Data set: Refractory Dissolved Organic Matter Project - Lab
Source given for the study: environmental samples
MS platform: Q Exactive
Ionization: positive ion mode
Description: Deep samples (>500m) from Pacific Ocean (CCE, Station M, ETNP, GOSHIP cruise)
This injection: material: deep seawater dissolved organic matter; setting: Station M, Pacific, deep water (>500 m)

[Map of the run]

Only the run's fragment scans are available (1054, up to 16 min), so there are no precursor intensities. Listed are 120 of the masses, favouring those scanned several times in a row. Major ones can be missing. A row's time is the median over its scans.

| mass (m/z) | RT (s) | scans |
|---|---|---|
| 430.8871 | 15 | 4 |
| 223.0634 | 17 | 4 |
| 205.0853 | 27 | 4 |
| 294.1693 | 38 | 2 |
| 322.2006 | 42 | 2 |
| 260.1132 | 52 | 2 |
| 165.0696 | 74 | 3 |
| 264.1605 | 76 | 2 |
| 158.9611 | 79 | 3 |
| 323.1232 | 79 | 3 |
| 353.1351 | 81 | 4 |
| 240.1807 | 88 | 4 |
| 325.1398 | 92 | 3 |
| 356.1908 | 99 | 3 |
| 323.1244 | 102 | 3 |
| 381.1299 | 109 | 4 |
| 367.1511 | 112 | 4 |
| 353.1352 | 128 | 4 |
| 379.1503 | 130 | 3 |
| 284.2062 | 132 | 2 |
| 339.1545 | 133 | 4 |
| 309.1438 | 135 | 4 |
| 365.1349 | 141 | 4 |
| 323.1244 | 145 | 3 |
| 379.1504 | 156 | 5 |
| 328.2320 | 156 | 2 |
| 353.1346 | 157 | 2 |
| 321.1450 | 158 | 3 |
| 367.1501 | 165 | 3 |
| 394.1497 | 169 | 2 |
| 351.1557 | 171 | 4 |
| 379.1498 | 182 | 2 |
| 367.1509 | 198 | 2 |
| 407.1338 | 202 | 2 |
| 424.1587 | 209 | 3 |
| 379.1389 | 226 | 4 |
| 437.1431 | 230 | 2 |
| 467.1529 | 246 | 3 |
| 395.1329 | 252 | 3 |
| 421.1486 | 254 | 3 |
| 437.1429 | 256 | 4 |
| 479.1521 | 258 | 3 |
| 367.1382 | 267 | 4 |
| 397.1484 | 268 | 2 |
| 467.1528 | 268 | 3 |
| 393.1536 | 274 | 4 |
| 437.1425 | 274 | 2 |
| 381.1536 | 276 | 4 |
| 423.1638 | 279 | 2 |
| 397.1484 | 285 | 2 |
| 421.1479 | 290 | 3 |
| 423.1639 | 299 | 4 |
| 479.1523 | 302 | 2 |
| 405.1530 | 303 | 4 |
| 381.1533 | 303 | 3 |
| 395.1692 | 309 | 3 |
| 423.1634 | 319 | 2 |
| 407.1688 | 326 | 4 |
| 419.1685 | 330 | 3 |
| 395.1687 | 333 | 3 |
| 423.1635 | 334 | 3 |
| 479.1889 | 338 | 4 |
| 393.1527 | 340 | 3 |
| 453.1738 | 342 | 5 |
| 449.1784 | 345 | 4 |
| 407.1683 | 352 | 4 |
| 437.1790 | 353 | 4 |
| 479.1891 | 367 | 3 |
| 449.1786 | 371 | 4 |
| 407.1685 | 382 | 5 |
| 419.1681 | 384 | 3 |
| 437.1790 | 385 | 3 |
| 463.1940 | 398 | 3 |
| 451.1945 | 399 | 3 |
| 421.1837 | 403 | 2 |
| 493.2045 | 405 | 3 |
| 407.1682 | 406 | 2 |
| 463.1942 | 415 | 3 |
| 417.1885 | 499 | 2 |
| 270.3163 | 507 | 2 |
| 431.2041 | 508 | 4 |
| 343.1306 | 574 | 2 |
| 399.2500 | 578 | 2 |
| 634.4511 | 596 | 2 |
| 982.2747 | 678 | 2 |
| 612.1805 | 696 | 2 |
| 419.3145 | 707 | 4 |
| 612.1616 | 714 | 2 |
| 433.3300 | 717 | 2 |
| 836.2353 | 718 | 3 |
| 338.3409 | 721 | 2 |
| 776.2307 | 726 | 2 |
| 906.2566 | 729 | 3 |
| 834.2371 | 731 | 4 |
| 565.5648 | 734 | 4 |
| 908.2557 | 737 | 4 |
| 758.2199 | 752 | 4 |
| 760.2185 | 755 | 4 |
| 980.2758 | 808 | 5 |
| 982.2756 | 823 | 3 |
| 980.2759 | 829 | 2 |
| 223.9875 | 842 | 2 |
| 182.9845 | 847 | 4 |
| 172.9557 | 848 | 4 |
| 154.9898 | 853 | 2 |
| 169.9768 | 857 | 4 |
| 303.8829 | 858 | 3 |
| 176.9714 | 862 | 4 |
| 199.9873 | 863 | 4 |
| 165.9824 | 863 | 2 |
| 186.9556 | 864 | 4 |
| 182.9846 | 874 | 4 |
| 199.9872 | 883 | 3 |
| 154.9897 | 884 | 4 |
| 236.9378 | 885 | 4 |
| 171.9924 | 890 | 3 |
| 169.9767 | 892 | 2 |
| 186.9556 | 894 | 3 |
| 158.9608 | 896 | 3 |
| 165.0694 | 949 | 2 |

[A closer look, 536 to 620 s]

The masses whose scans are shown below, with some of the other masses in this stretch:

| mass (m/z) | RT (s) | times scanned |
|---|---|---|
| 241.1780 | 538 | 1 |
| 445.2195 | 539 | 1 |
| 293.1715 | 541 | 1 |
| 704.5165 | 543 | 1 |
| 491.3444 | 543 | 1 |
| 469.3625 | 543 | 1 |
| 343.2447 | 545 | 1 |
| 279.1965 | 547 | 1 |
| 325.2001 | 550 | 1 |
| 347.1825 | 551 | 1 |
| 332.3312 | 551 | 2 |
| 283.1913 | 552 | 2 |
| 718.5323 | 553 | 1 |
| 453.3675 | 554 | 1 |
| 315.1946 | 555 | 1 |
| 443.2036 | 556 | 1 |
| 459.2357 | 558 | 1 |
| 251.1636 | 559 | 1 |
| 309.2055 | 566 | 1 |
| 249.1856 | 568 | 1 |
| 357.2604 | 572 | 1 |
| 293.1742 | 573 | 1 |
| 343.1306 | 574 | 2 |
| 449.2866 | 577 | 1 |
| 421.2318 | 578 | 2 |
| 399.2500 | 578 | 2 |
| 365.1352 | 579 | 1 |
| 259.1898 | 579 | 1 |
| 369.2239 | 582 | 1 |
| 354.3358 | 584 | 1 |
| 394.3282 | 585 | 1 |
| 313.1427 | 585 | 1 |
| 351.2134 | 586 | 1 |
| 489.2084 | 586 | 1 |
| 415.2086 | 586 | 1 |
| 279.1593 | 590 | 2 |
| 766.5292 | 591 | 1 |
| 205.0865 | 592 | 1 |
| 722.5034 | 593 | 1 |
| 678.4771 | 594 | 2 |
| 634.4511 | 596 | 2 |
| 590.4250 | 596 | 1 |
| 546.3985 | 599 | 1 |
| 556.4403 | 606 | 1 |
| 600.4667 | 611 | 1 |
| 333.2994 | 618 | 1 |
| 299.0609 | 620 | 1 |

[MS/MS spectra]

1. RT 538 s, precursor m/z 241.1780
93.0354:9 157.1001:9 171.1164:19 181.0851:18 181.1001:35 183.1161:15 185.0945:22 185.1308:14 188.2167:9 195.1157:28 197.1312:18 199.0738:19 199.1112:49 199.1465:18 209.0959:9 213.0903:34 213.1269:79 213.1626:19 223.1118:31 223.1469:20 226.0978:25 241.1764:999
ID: Unassigned.

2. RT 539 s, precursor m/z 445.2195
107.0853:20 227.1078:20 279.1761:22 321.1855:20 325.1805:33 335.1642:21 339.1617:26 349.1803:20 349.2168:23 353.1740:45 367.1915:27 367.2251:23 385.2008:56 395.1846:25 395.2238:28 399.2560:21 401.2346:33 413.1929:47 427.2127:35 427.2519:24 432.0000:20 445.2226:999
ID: Ion formula probably C25H33O7+. A better scan would help confirm this.

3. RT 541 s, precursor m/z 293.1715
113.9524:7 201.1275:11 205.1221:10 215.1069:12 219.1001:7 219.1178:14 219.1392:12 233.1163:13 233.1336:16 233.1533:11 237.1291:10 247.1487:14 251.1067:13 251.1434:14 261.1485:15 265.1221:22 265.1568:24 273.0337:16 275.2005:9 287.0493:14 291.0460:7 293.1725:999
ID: Ion formula probably C15H26NaO4+. The call may need more than this one scan.

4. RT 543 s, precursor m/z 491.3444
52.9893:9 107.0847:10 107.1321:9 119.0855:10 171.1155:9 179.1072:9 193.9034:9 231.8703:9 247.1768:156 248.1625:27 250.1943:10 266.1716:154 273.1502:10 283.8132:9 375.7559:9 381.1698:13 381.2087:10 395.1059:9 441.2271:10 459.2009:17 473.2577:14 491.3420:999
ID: Likely formula C26H48N2O5 ([M+Na]+, ion C26H48N2NaO5+). This ion alone may not settle the call. Confidence 0.90.
Fragment ions:
- 491.3420 precursor
- 266.1716 C13H25NNaO3+
- 248.1625 C15H22NO2+
- 247.1768 C13H24N2NaO+
- 171.1155 C13H15+
- 119.0855 C9H11+
- 107.0847 C8H11+

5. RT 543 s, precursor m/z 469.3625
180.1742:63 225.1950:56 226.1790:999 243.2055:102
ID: Appears at about the same time as scan 4, and together they fit one molecule, C26H48N2O5, as [M+Na]+ there and [M+H]+ here. The ion is then C26H49N2O5+.
Fragment ions:
- 243.2055 C13H27N2O2+
- 226.1790 C13H24NO2+
- 225.1950 C13H25N2O+
- 180.1742 C12H22N+

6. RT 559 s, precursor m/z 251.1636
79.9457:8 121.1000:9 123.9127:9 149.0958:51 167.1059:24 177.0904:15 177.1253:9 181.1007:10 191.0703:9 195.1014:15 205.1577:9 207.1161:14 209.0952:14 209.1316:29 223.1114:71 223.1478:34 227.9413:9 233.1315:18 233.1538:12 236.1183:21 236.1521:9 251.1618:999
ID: Likely formula C15H22O3 ([M+H]+, ion C15H23O3+).

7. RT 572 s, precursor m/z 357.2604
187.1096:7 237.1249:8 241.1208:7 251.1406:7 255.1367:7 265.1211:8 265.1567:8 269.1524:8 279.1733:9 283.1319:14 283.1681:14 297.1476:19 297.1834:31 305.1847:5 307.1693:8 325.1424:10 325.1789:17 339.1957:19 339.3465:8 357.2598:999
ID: Composition C18H38NaO5+; not identified further. This ion alone may not settle the call.

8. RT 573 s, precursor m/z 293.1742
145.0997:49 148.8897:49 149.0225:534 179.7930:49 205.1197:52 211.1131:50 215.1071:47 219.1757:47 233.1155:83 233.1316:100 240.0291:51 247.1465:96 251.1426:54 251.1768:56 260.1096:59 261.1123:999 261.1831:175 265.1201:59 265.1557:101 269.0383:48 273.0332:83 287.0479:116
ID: Likely formula C17H24O4 ([M+H]+, ion C17H25O4+).

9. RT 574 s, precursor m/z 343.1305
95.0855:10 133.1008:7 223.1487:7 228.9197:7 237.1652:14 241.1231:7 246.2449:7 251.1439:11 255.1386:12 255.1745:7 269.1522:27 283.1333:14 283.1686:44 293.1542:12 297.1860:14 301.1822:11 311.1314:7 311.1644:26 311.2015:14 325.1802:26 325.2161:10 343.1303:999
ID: By mass alone: 133.1008 C10H13+, 95.0855 C7H11+.

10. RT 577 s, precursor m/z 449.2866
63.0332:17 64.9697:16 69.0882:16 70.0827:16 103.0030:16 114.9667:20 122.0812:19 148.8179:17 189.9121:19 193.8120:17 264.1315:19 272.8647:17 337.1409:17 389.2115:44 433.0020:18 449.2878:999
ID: Ion formula probably C24H42NaO6+. A better scan would help confirm this.

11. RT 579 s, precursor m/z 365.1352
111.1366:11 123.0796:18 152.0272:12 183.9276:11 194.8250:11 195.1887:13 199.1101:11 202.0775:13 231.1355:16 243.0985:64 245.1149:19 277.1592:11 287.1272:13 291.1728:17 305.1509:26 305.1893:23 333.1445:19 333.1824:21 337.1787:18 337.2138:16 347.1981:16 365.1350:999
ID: Ion formula probably C20H22NaO5+.

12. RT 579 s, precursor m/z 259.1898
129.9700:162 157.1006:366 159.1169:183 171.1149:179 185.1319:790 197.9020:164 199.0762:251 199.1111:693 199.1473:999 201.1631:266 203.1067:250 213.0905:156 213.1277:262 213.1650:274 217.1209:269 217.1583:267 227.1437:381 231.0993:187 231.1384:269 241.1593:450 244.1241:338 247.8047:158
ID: Ion formula probably C14H27O4+. The call may need more than this one scan.

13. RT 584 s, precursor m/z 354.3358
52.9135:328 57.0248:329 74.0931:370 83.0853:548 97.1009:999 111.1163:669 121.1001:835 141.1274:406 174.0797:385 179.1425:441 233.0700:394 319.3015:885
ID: Composition C22H44NO2+; not identified further. Confidence 0.97.
Fragment ions:
- 179.1425 C12H19O+
- 141.1274 C9H17O+
- 121.1001 C9H13+
- 111.1163 C8H15+
- 97.1009 C7H13+
- 83.0853 C6H11+

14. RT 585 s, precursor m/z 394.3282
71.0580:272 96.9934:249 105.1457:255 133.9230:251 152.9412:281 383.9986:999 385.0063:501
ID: Ion formula probably C22H45NNaO3+. This ion alone may not settle the call.

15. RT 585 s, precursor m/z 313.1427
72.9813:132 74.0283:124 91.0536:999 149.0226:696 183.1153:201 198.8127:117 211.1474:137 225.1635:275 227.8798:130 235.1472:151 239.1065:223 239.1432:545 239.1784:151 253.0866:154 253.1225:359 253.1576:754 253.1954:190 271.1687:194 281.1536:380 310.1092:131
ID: Composition C19H21O4+; not identified further. Confidence 1.00.
Fragment ions:
- 239.1065 C16H15O2+
- 235.1472 C18H19+
- 225.1635 C17H21+
- 211.1474 C16H19+
- 183.1153 C14H15+
- 149.0226 C8H5O3+
- 91.0536 C7H7+

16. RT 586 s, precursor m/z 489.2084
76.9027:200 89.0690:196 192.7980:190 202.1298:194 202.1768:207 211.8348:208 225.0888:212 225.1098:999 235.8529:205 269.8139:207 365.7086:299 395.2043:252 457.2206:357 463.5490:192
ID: Composition C24H34NaO9+; not identified further.

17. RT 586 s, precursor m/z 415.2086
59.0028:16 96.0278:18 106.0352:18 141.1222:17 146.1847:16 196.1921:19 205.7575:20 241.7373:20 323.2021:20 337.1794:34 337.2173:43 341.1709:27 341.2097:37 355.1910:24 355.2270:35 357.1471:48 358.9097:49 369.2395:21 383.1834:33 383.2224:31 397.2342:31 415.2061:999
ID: Ion formula probably C22H32NaO6+. A better scan would help confirm this.

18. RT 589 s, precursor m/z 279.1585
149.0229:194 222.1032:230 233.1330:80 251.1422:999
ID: Ion formula probably C16H23O4+.

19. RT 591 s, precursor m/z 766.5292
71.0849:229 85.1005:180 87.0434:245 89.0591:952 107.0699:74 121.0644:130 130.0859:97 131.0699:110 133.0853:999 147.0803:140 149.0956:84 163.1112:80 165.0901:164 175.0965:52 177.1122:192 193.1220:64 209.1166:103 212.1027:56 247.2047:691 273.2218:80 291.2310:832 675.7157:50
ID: Tentatively CCCCCCCCCc1ccc(OCCOCCOCCOCCOCCOCCOCCOCCOCCOCCOCCOCCO)cc1 or a related isomer (C39H72O13, [M+NH4]+). Confidence 0.52.
Fragment ions:
- 291.2310 C19H31O2+
- 247.2047 C17H27O+
- 209.1166 C12H17O3+
- 193.1220 C12H17O2+
- 177.1122 C8H17O4+
- 175.0965 C8H15O4+
- 165.0901 C10H13O2+
- 163.1112 C11H15O+
- 149.0956 C10H13O+
- 147.0803 C10H11O+
- 133.0853 C6H13O3+
- 131.0699 C6H11O3+
- 121.0644 C8H9O+
- 107.0699 C4H11O3+
- 89.0591 C4H9O2+
- 87.0434 C4H7O2+
- 85.1005 C6H13+
- 71.0849 C5H11+
Candidates for C39H72O13 [M+NH4]+, with the chance of each:
- CCCCCCCCCc1ccc(OCCOCCOCCOCCOCCOCCOCCOCCOCCOCCOCCOCCO)cc1 (0.33)
- CCCCCCC(C)(C)c1ccc(OCCOCCOCCOCCOCCOCCOCCOCCOCCOCCOCCOCCO)cc1 (0.04)
- none of these (0.63)

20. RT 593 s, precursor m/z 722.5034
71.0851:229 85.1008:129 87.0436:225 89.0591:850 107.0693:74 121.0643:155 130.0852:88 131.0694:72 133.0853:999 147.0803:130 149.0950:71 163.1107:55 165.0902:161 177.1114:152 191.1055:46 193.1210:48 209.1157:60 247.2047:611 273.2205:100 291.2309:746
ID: Tentatively CCCCCCCCCc1ccc(OCCOCCOCCOCCOCCOCCOCCOCCOCCOCCOCCO)cc1 or a related isomer (C37H68O12, [M+NH4]+). Confidence 0.52. Likely class: Phenol ethers.
Fragment ions:
- 291.2309 C19H31O2+
- 273.2205 C19H29O+
- 247.2047 C17H27O+
- 209.1157 C12H17O3+
- 193.1210 C12H17O2+
- 191.1055 C12H15O2+
- 177.1114 C8H17O4+
- 165.0902 C10H13O2+
- 163.1107 C11H15O+
- 149.0950 C10H13O+
- 147.0803 C10H11O+
- 133.0853 C6H13O3+
- 131.0694 C6H11O3+
- 121.0643 C8H9O+
- 107.0693 C4H11O3+
- 89.0591 C4H9O2+
- 87.0436 C4H7O2+
- 85.1008 C6H13+
- 71.0851 C5H11+
Candidates for C37H68O12 [M+NH4]+, with the chance of each:
- CCCCCCCCCc1ccc(OCCOCCOCCOCCOCCOCCOCCOCCOCCOCCOCCO)cc1 (0.37)
- CCCCCCC(C)(C)c1ccc(OCCOCCOCCOCCOCCOCCOCCOCCOCCOCCOCCO)cc1 (0.11)
- CCC(C)CCC(CC)c1ccc(OCCOCCOCCOCCOCCOCCOCCOCCOCCOCCOCCO)cc1 (0.06)
- none of these (0.46)

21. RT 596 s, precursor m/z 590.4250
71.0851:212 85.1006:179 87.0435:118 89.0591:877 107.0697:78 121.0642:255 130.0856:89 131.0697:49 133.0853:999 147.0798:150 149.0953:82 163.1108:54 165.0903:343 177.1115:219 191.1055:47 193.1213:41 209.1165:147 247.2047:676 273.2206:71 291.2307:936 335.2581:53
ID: Composition C31H60NO9+; not identified further. Confidence 1.00. Likely class: Phenol ethers.
Fragment ions:
- 291.2307 C19H31O2+
- 273.2206 C19H29O+
- 247.2047 C17H27O+
- 209.1165 C12H17O3+
- 193.1213 C12H17O2+
- 191.1055 C12H15O2+
- 165.0903 C10H13O2+
- 163.1108 C11H15O+
- 149.0953 C10H13O+
- 147.0798 C10H11O+
- 131.0697 C6H11O3+
- 121.0642 C8H9O+
- 107.0697 C4H11O3+
- 87.0435 C4H7O2+
- 85.1006 C6H13+
- 71.0851 C5H11+

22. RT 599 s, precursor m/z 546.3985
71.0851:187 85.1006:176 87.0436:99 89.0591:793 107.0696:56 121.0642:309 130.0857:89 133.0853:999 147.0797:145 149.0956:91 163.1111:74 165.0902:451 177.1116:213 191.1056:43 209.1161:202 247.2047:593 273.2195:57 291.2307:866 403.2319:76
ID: Tentatively CCCCCCCCCc1ccc(OCCOCCOCCOCCOCCOCCOCCO)cc1 or a related isomer (C29H52O8, [M+NH4]+). Confidence 0.52. Likely class: Benzene and substituted derivatives.
Fragment ions:
- 403.2319 C20H35O8+
- 291.2307 C19H31O2+
- 273.2195 C19H29O+
- 247.2047 C17H27O+
- 209.1161 C12H17O3+
- 191.1056 C12H15O2+
- 165.0902 C10H13O2+
- 163.1111 C11H15O+
- 149.0956 C10H13O+
- 147.0797 C10H11O+
- 121.0642 C8H9O+
- 107.0696 C4H11O3+
- 87.0436 C4H7O2+
- 85.1006 C6H13+
- 71.0851 C5H11+
Candidates for C29H52O8 [M+NH4]+, with the chance of each:
- CCCCCCCCCc1ccc(OCCOCCOCCOCCOCCOCCOCCO)cc1 (0.22)
- CCCCCCC(C)(C)c1ccc(OCCOCCOCCOCCOCCOCCOCCO)cc1 (0.18)
- none of these (0.60)

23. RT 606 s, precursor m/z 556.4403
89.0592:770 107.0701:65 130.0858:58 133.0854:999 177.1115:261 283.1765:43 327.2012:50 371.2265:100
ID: Likely Octaethylene glycol monododecyl ether, CCCCCCCCCCCCOCCOCCOCCOCCOCCOCCOCCOCCO or a close isomer (C28H58O9, [M+NH4]+). Confidence 0.70. Likely class: Organooxygen compounds.
Fragment ions:
- 371.2265 C16H35O9+
- 177.1115 C8H17O4+
- 133.0854 C6H13O3+
- 107.0701 C4H11O3+
- 89.0592 C4H9O2+

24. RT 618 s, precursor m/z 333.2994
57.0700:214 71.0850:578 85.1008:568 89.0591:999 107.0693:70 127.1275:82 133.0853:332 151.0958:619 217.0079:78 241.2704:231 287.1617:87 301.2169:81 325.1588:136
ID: Tentatively 2-[2-(2-tridecoxyethoxy)ethoxy]ethanol, CCCCCCCCCCCCCOCCOCCOCCO or a related isomer (C19H40O4, [M+H]+). Confidence 0.63. Likely class: Organooxygen compounds.
Fragment ions:
- 151.0958 C6H15O4+
- 107.0693 C4H11O3+
- 85.1008 C6H13+
- 71.0850 C5H11+
- 57.0700 C4H9+

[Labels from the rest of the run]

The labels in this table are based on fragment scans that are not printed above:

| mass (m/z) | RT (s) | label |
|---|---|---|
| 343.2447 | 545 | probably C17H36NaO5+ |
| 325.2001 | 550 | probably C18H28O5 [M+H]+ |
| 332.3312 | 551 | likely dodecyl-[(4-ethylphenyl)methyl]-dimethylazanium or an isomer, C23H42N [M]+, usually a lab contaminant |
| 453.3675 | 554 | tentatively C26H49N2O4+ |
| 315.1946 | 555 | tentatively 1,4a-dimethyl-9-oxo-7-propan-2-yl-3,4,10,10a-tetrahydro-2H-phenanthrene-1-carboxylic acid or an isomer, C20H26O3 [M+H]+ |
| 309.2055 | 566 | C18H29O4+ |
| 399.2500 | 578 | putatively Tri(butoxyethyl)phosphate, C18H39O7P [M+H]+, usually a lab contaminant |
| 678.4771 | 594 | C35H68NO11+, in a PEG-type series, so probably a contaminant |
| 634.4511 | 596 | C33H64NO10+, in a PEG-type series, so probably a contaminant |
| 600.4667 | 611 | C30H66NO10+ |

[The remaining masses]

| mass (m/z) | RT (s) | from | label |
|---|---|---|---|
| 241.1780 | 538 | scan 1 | not assigned |
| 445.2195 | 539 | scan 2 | tentatively C25H33O7+ |
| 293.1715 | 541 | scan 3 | tentatively C15H26NaO4+ |
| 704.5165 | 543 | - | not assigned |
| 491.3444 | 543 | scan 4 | probably C26H48N2O5 [M+Na]+ |
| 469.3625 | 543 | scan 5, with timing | probably [M+H]+ of the molecule that gives 491.3444 (C26H48N2O5) |
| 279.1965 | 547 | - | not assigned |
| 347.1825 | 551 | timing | probably [M+Na]+ of the molecule that gives 325.2001 (C18H28O5) |
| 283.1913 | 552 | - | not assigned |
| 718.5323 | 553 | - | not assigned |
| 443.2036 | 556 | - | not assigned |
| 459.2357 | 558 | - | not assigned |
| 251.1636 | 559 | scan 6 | probably C15H22O3 [M+H]+ |
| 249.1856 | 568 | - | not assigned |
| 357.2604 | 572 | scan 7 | probably C18H38NaO5+ |
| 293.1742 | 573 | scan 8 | probably C17H24O4 [M+H]+ |
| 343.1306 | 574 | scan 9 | not assigned |
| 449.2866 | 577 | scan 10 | tentatively C24H42NaO6+ |
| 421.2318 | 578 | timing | probably [M+Na]+ of the molecule that gives 399.2500 (putatively Tri(butoxyethyl)phosphate), usually a lab contaminant |
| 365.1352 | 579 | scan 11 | tentatively C20H22NaO5+ |
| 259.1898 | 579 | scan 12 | tentatively C14H27O4+ |
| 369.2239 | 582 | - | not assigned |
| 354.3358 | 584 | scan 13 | C22H44NO2+ |
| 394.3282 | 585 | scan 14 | tentatively C22H45NNaO3+ |
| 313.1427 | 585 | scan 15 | C19H21O4+ |
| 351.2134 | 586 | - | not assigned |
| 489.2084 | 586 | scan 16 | probably C24H34NaO9+ |
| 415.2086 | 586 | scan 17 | tentatively C22H32NaO6+ |
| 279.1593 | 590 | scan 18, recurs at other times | tentatively C16H23O4+ (perhaps background, or a peak's tail) |
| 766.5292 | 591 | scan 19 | tentatively CCCCCCCCCc1ccc(OCCOCCOCCOCCOCCOCCOCCOCCOCCOCCOCCOCCO)cc1 or an isomer, C39H72O13 [M+NH4]+, usually a lab contaminant |
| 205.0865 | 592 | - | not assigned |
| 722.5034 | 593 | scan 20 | tentatively CCCCCCCCCc1ccc(OCCOCCOCCOCCOCCOCCOCCOCCOCCOCCOCCO)cc1 or an isomer, C37H68O12 [M+NH4]+, usually a lab contaminant |
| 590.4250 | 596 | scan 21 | C31H60NO9+, in a PEG-type series, so probably a contaminant |
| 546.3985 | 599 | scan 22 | tentatively CCCCCCCCCc1ccc(OCCOCCOCCOCCOCCOCCOCCO)cc1 or an isomer, C29H52O8 [M+NH4]+, usually a lab contaminant |
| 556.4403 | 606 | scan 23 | likely Octaethylene glycol monododecyl ether or an isomer, C28H58O9 [M+NH4]+, usually a lab contaminant |
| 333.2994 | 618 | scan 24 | tentatively 2-[2-(2-tridecoxyethoxy)ethoxy]ethanol or an isomer, C19H40O4 [M+H]+, usually a lab contaminant |
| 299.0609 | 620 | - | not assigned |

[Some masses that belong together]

- At 543 s, 2 masses probably come from one molecule, C26H48N2O5: 491.3444 [M+Na]+ and 469.3625 [M+H]+.
- At 550 s, 2 masses probably come from one molecule, C18H28O5: 325.2001 [M+H]+ and 347.1825 [M+Na]+.
- At 578 s, 2 masses probably come from one molecule, putatively Tri(butoxyethyl)phosphate (C18H39O7P), usually a lab contaminant: 399.2500 [M+H]+ and 421.2318 [M+Na]+.